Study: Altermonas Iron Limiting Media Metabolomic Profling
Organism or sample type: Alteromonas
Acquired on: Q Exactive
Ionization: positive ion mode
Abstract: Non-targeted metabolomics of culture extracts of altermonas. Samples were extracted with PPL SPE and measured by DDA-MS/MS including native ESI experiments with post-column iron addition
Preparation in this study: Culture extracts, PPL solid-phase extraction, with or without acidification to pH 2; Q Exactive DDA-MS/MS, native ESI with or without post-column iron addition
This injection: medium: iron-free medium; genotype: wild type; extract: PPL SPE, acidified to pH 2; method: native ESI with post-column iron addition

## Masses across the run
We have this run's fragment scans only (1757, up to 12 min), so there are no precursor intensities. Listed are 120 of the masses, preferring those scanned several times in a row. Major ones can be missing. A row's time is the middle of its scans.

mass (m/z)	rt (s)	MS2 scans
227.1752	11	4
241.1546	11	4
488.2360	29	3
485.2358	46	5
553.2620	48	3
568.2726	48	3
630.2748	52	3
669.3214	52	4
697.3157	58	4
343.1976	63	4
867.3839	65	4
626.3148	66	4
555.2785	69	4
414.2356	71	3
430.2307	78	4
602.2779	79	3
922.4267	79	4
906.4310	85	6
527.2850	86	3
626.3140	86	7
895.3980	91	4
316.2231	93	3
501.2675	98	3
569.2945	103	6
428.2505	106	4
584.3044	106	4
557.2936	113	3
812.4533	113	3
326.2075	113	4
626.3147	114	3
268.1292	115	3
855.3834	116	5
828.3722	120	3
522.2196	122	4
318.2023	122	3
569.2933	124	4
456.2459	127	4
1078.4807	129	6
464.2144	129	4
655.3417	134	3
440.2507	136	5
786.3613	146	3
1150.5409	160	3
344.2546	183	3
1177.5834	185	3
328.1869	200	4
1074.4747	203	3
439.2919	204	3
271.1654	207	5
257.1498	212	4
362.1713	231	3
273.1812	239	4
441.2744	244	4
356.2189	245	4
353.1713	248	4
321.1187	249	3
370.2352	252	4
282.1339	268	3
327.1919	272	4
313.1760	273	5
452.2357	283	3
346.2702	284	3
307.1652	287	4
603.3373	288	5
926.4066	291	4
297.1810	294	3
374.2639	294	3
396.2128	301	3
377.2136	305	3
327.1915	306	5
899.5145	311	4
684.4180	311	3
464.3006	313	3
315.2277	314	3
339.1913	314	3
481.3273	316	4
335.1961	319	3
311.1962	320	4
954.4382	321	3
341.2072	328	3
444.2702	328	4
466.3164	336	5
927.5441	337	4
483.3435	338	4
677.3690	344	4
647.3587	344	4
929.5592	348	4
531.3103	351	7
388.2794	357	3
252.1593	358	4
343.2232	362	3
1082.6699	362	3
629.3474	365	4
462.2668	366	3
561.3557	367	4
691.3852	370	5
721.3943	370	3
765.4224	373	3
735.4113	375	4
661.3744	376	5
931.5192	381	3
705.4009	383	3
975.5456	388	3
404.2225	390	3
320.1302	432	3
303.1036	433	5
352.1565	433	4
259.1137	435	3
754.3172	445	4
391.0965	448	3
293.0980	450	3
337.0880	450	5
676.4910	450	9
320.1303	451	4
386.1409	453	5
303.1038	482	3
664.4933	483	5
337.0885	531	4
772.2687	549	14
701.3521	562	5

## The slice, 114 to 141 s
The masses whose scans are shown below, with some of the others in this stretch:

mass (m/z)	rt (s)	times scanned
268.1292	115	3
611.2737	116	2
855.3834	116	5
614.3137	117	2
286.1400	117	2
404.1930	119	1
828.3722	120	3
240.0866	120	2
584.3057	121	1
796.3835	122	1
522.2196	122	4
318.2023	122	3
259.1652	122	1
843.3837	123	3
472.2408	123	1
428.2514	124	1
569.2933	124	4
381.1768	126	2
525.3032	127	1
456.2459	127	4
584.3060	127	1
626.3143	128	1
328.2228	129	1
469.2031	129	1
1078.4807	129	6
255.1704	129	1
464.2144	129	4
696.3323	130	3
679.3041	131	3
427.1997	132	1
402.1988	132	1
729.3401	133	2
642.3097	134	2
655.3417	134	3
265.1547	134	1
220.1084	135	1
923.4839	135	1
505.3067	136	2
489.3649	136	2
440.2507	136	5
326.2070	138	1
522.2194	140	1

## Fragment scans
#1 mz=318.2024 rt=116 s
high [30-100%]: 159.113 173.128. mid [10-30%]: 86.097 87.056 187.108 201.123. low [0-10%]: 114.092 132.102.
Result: Likely formula C14H27N3O5 ([M+H]+, ion C14H28N3O5+). Class: Carboxylic acids and derivatives.
Possible structures for C14H27N3O5 [M+H]+ (probability): Ser-Val-Leu, CC(C)CC(NC(=O)C(NC(=O)C(N)CO)C(C)C)C(=O)O, p=25%; Ser-Val-Ile, CCC(C)C(NC(=O)C(NC(=O)C(N)CO)C(C)C)C(=O)O, p=12%; not listed, p=63%
Assigned peaks: 86.097 C5H12N+; 87.056 C3H7N2O+; 114.092 C6H12NO+; 132.102 C6H14NO2+; 159.113 C7H15N2O2+; 173.128 C8H17N2O2+; 187.108 C8H15N2O3+; 201.123 C9H17N2O3+

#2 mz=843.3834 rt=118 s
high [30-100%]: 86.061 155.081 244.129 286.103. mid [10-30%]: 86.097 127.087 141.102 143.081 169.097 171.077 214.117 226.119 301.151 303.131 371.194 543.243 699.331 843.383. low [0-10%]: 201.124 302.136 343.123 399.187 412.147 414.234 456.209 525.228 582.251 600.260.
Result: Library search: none. Formula: undetermined. Small ions: 171.077 C7H11N2O3+, 143.081 C6H11N2O2+, 141.102 C7H13N2O+, 127.087 C6H11N2O+, 86.097 C5H12N+, 86.061 C4H8NO+.

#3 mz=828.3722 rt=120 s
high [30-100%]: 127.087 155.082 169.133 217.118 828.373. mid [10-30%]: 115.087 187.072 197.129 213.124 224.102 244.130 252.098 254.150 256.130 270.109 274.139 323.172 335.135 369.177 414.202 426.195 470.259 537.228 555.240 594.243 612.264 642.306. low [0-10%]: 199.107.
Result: Tentative composition C34H54N9O15+.
Assigned peaks: 115.087 C5H11N2O+; 127.087 C6H11N2O+; 155.082 C7H11N2O2+; 169.133 C9H17N2O+; 197.129 C10H17N2O2+; 199.107 C9H15N2O3+; 213.124 C10H17N2O3+; 217.118 C9H17N2O4+; 224.102 C10H14N3O3+; 254.150 C12H20N3O3+; 274.139 C11H20N3O5+; 828.373 precursor

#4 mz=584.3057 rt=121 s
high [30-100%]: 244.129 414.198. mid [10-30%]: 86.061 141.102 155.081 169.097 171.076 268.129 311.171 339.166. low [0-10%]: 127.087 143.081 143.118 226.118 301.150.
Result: Tentative composition C25H42N7O9+.
Assigned peaks: 86.061 C4H8NO+; 127.087 C6H11N2O+; 141.102 C7H13N2O+; 143.081 C6H11N2O2+; 143.118 C7H15N2O+; 155.081 C7H11N2O2+; 169.097 C8H13N2O2+; 171.076 C7H11N2O3+; 226.118 C10H16N3O3+; 244.129 C10H18N3O4+; 268.129 C12H18N3O4+; 414.198 C17H28N5O7+

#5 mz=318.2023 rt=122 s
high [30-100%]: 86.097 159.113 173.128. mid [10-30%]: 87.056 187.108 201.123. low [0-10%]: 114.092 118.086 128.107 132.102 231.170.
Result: Likely formula C14H27N3O5 ([M+H]+, ion C14H28N3O5+). Class: Carboxylic acids and derivatives.
Possible structures for C14H27N3O5 [M+H]+ (probability): Ser-Val-Leu, CC(C)CC(NC(=O)C(NC(=O)C(N)CO)C(C)C)C(=O)O, p=25%; Ser-Val-Ile, CCC(C)C(NC(=O)C(NC(=O)C(N)CO)C(C)C)C(=O)O, p=12%; not listed, p=63%
Assigned peaks: 86.097 C5H12N+; 87.056 C3H7N2O+; 114.092 C6H12NO+; 159.113 C7H15N2O2+; 173.128 C8H17N2O2+; 187.108 C8H15N2O3+; 201.123 C9H17N2O3+

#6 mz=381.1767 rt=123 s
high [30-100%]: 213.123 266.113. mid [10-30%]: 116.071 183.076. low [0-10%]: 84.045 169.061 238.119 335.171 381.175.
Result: Likely formula C17H24N4O6 ([M+H]+, ion C17H25N4O6+). Class: Polypeptides.
Possible structures for C17H24N4O6 [M+H]+ (probability): O=C1CCC(C(=O)NCC(=O)N2CCCC2C(=O)N2CCCC2C(=O)O)N1 (in silico), p=19%; not listed, p=81%
Assigned peaks: 116.071 C5H10NO2+; 169.061 C7H9N2O3+; 183.076 C8H11N2O3+; 213.123 C10H17N2O3+; 238.119 C11H16N3O3+; 266.113 C12H16N3O4+; 381.175 precursor

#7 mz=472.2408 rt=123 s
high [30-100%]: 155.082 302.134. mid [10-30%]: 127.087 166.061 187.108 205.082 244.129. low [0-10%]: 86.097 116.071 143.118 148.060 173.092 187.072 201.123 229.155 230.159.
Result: Likely formula C20H33N5O8 ([M+H]+, ion C20H34N5O8+). Class: Polypeptides.
Assigned peaks: 86.097 C5H12N+; 116.071 C5H10NO2+; 127.087 C6H11N2O+; 143.118 C7H15N2O+; 148.060 C5H10NO4+; 155.082 C7H11N2O2+; 166.061 C7H8N3O2+; 173.092 C7H13N2O3+; 187.108 C8H15N2O3+; 201.123 C9H17N2O3+; 205.082 C7H13N2O5+; 229.155 C11H21N2O3+; 244.129 C10H18N3O4+; 302.134 C12H20N3O6+

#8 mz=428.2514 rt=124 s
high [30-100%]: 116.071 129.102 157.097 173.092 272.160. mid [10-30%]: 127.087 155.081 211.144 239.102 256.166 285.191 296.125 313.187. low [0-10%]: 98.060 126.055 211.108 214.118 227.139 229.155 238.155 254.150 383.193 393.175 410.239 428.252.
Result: Likely formula C19H33N5O6 ([M+H]+, ion C19H34N5O6+). Class: Polypeptides.
Possible structures for C19H33N5O6 [M+H]+ (probability): CC(C)C(NC(=O)CN)C(=O)NC(C(=O)NCC(=O)N1CCCC1C(=O)O)C(C)C (in silico), p=13%; CC(C)C(N)C(=O)NCC(=O)NC(C(=O)NCC(=O)N1CCCC1C(=O)O)C(C)C (in silico), p=8%; not listed, p=79%
Assigned peaks: 98.060 C5H8NO+; 116.071 C5H10NO2+; 126.055 C6H8NO2+; 127.087 C6H11N2O+; 129.102 C6H13N2O+; 155.081 C7H11N2O2+; 157.097 C7H13N2O2+; 173.092 C7H13N2O3+; 211.108 C10H15N2O3+; 211.144 C11H19N2O2+; 214.118 C9H16N3O3+; 229.155 C11H21N2O3+; 239.102 C11H15N2O4+; 256.166 C12H22N3O3+; 272.160 C12H22N3O4+; 285.191 C13H25N4O3+; 296.125 C13H18N3O5+; 313.187 C14H25N4O4+; 428.252 precursor

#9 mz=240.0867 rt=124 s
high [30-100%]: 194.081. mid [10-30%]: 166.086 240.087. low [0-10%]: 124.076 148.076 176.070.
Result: Likely formula C11H13NO5 ([M+H]+, ion C11H14NO5+). Class: Carboxylic acids and derivatives.
Assigned peaks: 124.076 C7H10NO+; 148.076 C9H10NO+ (C2H4O4 lost); 166.086 C9H12NO2+ (C2H2O3 lost); 176.070 C10H10NO2+ (CH2O2 + H2O lost); 194.081 C10H12NO3+ (CH2O2 lost); 240.087 precursor

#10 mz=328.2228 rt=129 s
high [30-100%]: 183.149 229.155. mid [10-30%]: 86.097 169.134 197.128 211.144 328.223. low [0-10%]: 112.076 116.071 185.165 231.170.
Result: Likely formula C16H29N3O4 ([M+H]+, ion C16H30N3O4+). Class: Carboxylic acids and derivatives.
Assigned peaks: 86.097 C5H12N+; 112.076 C6H10NO+; 116.071 C5H10NO2+; 169.134 C9H17N2O+; 183.149 C10H19N2O+; 185.165 C10H21N2O+; 197.128 C10H17N2O2+; 211.144 C11H19N2O2+; 229.155 C11H21N2O3+ (C5H9NO lost); 231.170 C11H23N2O3+ (C5H7NO lost); 328.223 precursor

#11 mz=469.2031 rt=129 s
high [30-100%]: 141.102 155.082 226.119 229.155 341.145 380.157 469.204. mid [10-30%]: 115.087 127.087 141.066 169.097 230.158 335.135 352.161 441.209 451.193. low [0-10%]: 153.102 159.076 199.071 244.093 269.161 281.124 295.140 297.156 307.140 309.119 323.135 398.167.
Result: Likely formula C19H28N6O8 ([M+H]+, ion C19H29N6O8+). Class: Carboxylic acids and derivatives.
Assigned peaks: 115.087 C5H11N2O+; 127.087 C6H11N2O+; 141.066 C6H9N2O2+; 141.102 C7H13N2O+; 153.102 C8H13N2O+; 155.082 C7H11N2O2+; 159.076 C6H11N2O3+; 169.097 C8H13N2O2+; 199.071 C8H11N2O4+; 226.119 C10H16N3O3+; 229.155 C11H21N2O3+; 244.093 C9H14N3O5+; 309.119 C13H17N4O5+; 323.135 C14H19N4O5+; 335.135 C15H19N4O5+; 341.145 C14H21N4O6+; 352.161 C15H22N5O5+; 380.157 C16H22N5O6+ (C3H7NO2 lost); 398.167 C16H24N5O7+ (C3H5NO lost); 441.209 C18H29N6O7+ (CO lost); 451.193 C19H27N6O7+ (H2O lost); 469.204 precursor

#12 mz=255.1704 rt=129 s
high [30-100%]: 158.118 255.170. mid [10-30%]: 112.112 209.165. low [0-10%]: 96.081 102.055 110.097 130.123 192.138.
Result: Likely formula C13H22N2O3 ([M+H]+, ion C13H23N2O3+). Class: Carboxylic acids and derivatives.
Assigned peaks: 96.081 C6H10N+; 102.055 C4H8NO2+; 112.112 C7H14N+; 158.118 C8H16NO2+ (C5H7NO lost); 192.138 C12H18NO+ (CH5NO2 lost); 209.165 C12H21N2O+ (CH2O2 lost); 255.170 precursor

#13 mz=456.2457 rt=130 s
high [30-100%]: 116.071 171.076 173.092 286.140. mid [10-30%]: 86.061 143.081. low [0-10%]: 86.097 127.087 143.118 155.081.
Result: Likely formula C20H33N5O7 ([M+H]+, ion C20H34N5O7+). Class: Carboxylic acids and derivatives.
Assigned peaks: 86.061 C4H8NO+; 86.097 C5H12N+; 116.071 C5H10NO2+; 127.087 C6H11N2O+; 143.081 C6H11N2O2+; 143.118 C7H15N2O+; 155.081 C7H11N2O2+; 171.076 C7H11N2O3+; 173.092 C7H13N2O3+; 286.140 C12H20N3O5+

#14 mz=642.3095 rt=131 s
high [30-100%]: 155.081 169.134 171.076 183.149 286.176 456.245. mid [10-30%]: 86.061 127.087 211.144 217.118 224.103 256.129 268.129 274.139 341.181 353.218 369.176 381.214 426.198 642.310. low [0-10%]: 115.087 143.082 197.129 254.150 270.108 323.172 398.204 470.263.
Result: Likely formula C27H43N7O11 ([M+H]+, ion C27H44N7O11+). Class: Polypeptides.
Assigned peaks: 86.061 C4H8NO+; 115.087 C5H11N2O+; 127.087 C6H11N2O+; 143.082 C6H11N2O2+; 155.081 C7H11N2O2+; 169.134 C9H17N2O+; 171.076 C7H11N2O3+; 183.149 C10H19N2O+; 197.129 C10H17N2O2+; 211.144 C11H19N2O2+; 217.118 C9H17N2O4+; 224.103 C10H14N3O3+; 254.150 C12H20N3O3+; 270.108 C11H16N3O5+; 274.139 C11H20N3O5+; 286.176 C13H24N3O4+; 642.310 precursor

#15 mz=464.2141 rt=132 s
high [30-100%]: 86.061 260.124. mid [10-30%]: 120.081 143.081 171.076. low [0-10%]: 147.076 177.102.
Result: Likely formula C21H29N5O7 ([M+H]+, ion C21H30N5O7+). Class: Carboxylic acids and derivatives.
Possible structures for C21H29N5O7 [M+H]+ (probability): CC(NC(=O)CNC(=O)C1CC(O)CN1C(=O)C(Cc1ccccc1)NC(=O)CN)C(=O)O (in silico), p=22%; not listed, p=78%
Assigned peaks: 86.061 C4H8NO+; 120.081 C8H10N+; 143.081 C6H11N2O2+; 147.076 C5H11N2O3+; 171.076 C7H11N2O3+; 177.102 C10H13N2O+; 260.124 C10H18N3O5+

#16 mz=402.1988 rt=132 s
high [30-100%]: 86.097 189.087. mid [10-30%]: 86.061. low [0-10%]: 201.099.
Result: Tentative composition C19H29N3NaO5+. This ion alone may not settle the call.
Assigned peaks: 86.061 C4H8NO+; 86.097 C5H12N+; 189.087 C7H13N2O4+

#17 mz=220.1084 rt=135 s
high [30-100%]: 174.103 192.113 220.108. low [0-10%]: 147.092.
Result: Likely formula C11H13N3O2 ([M+H]+, ion C11H14N3O2+).
Assigned peaks: 147.092 C9H11N2+ (C2H3NO2 lost); 174.103 C10H12N3+ (CH2O2 lost); 192.113 C10H14N3O+ (CO lost); 220.108 precursor

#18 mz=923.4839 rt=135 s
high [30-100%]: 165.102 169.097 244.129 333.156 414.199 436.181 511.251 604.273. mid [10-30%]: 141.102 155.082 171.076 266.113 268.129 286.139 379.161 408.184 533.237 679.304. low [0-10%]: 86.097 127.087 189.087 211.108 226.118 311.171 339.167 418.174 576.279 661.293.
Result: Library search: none. Formula: undetermined. Small ions: 171.076 C7H11N2O3+, 141.102 C7H13N2O+, 127.087 C6H11N2O+, 86.097 C5H12N+.

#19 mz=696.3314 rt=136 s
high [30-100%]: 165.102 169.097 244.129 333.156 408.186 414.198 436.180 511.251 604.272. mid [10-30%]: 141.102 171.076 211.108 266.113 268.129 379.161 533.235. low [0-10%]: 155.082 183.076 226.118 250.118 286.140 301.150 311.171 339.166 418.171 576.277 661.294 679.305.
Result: Tentative composition C29H46N9O11+. This ion alone may not settle the call.
Assigned peaks: 141.102 C7H13N2O+; 155.082 C7H11N2O2+; 165.102 C9H13N2O+; 169.097 C8H13N2O2+; 171.076 C7H11N2O3+; 183.076 C8H11N2O3+; 211.108 C10H15N2O3+; 226.118 C10H16N3O3+; 244.129 C10H18N3O4+; 250.118 C12H16N3O3+; 266.113 C12H16N3O4+; 268.129 C12H18N3O4+; 286.140 C12H20N3O5+; 511.251 C22H35N6O8+; 533.235 C24H33N6O8+; 604.272 C27H38N7O9+ (C2H8N2O2 lost); 661.294 C29H41N8O10+ (H2O + NH3 lost); 679.305 C29H43N8O11+ (NH3 lost)

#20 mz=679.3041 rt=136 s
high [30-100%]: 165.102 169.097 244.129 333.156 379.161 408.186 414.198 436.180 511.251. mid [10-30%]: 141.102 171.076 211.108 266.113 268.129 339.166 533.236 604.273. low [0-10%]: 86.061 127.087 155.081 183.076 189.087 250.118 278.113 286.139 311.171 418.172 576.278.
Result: Likely formula C29H42N8O11 ([M+H]+, ion C29H43N8O11+).
Assigned peaks: 86.061 C4H8NO+; 127.087 C6H11N2O+; 141.102 C7H13N2O+; 155.081 C7H11N2O2+; 165.102 C9H13N2O+; 169.097 C8H13N2O2+; 171.076 C7H11N2O3+; 183.076 C8H11N2O3+; 189.087 C7H13N2O4+; 211.108 C10H15N2O3+; 244.129 C10H18N3O4+; 250.118 C12H16N3O3+; 266.113 C12H16N3O4+; 268.129 C12H18N3O4+; 278.113 C13H16N3O4+; 286.139 C12H20N3O5+; 511.251 C22H35N6O8+; 576.278 C26H38N7O8+; 604.273 C27H38N7O9+ (C2H5NO2 lost)

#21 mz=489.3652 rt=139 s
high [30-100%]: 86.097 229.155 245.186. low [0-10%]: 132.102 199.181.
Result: The ion is C24H49N4O6+. Class: Carboxylic acids and derivatives.
Assigned peaks: 86.097 C5H12N+; 132.102 C6H14NO2+; 229.155 C11H21N2O3+; 245.186 C12H25N2O3+

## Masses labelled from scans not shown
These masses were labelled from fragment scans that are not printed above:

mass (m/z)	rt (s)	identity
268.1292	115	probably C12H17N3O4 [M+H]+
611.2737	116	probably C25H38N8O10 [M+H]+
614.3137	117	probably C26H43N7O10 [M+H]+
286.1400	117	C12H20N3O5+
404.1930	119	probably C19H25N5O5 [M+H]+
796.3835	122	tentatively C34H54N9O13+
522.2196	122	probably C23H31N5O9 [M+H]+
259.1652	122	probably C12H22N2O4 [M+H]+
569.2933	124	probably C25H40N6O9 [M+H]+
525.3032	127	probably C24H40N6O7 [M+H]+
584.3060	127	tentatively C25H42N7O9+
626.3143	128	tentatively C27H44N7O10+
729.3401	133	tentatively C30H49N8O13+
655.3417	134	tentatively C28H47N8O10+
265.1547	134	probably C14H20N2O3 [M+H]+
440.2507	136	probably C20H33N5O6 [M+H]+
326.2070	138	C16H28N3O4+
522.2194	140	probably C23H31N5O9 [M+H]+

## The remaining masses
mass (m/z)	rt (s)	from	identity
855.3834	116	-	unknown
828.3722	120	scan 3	tentatively C34H54N9O15+
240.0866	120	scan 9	probably C11H13NO5 [M+H]+
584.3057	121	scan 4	tentatively C25H42N7O9+
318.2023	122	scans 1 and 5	probably C14H27N3O5 [M+H]+
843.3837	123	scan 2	unknown
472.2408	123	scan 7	probably C20H33N5O8 [M+H]+
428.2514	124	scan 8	probably C19H33N5O6 [M+H]+
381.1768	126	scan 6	probably C17H24N4O6 [M+H]+
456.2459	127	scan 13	probably C20H33N5O7 [M+H]+
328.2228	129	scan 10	probably C16H29N3O4 [M+H]+
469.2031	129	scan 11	probably C19H28N6O8 [M+H]+
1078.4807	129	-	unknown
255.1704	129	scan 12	probably C13H22N2O3 [M+H]+
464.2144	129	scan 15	probably C21H29N5O7 [M+H]+
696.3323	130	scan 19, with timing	probably [M+NH4]+ of the molecule that gives 679.3041 (C29H42N8O11)
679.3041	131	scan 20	probably C29H42N8O11 [M+H]+
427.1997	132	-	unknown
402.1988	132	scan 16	tentatively C19H29N3NaO5+
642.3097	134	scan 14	probably C27H43N7O11 [M+H]+
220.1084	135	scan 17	probably C11H13N3O2 [M+H]+
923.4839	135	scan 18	unknown
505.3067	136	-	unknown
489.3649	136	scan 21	C24H49N4O6+

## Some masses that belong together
- At 131 s, 2 masses probably come from one molecule, C29H42N8O11: 679.3041 [M+H]+ and 696.3323 [M+NH4]+.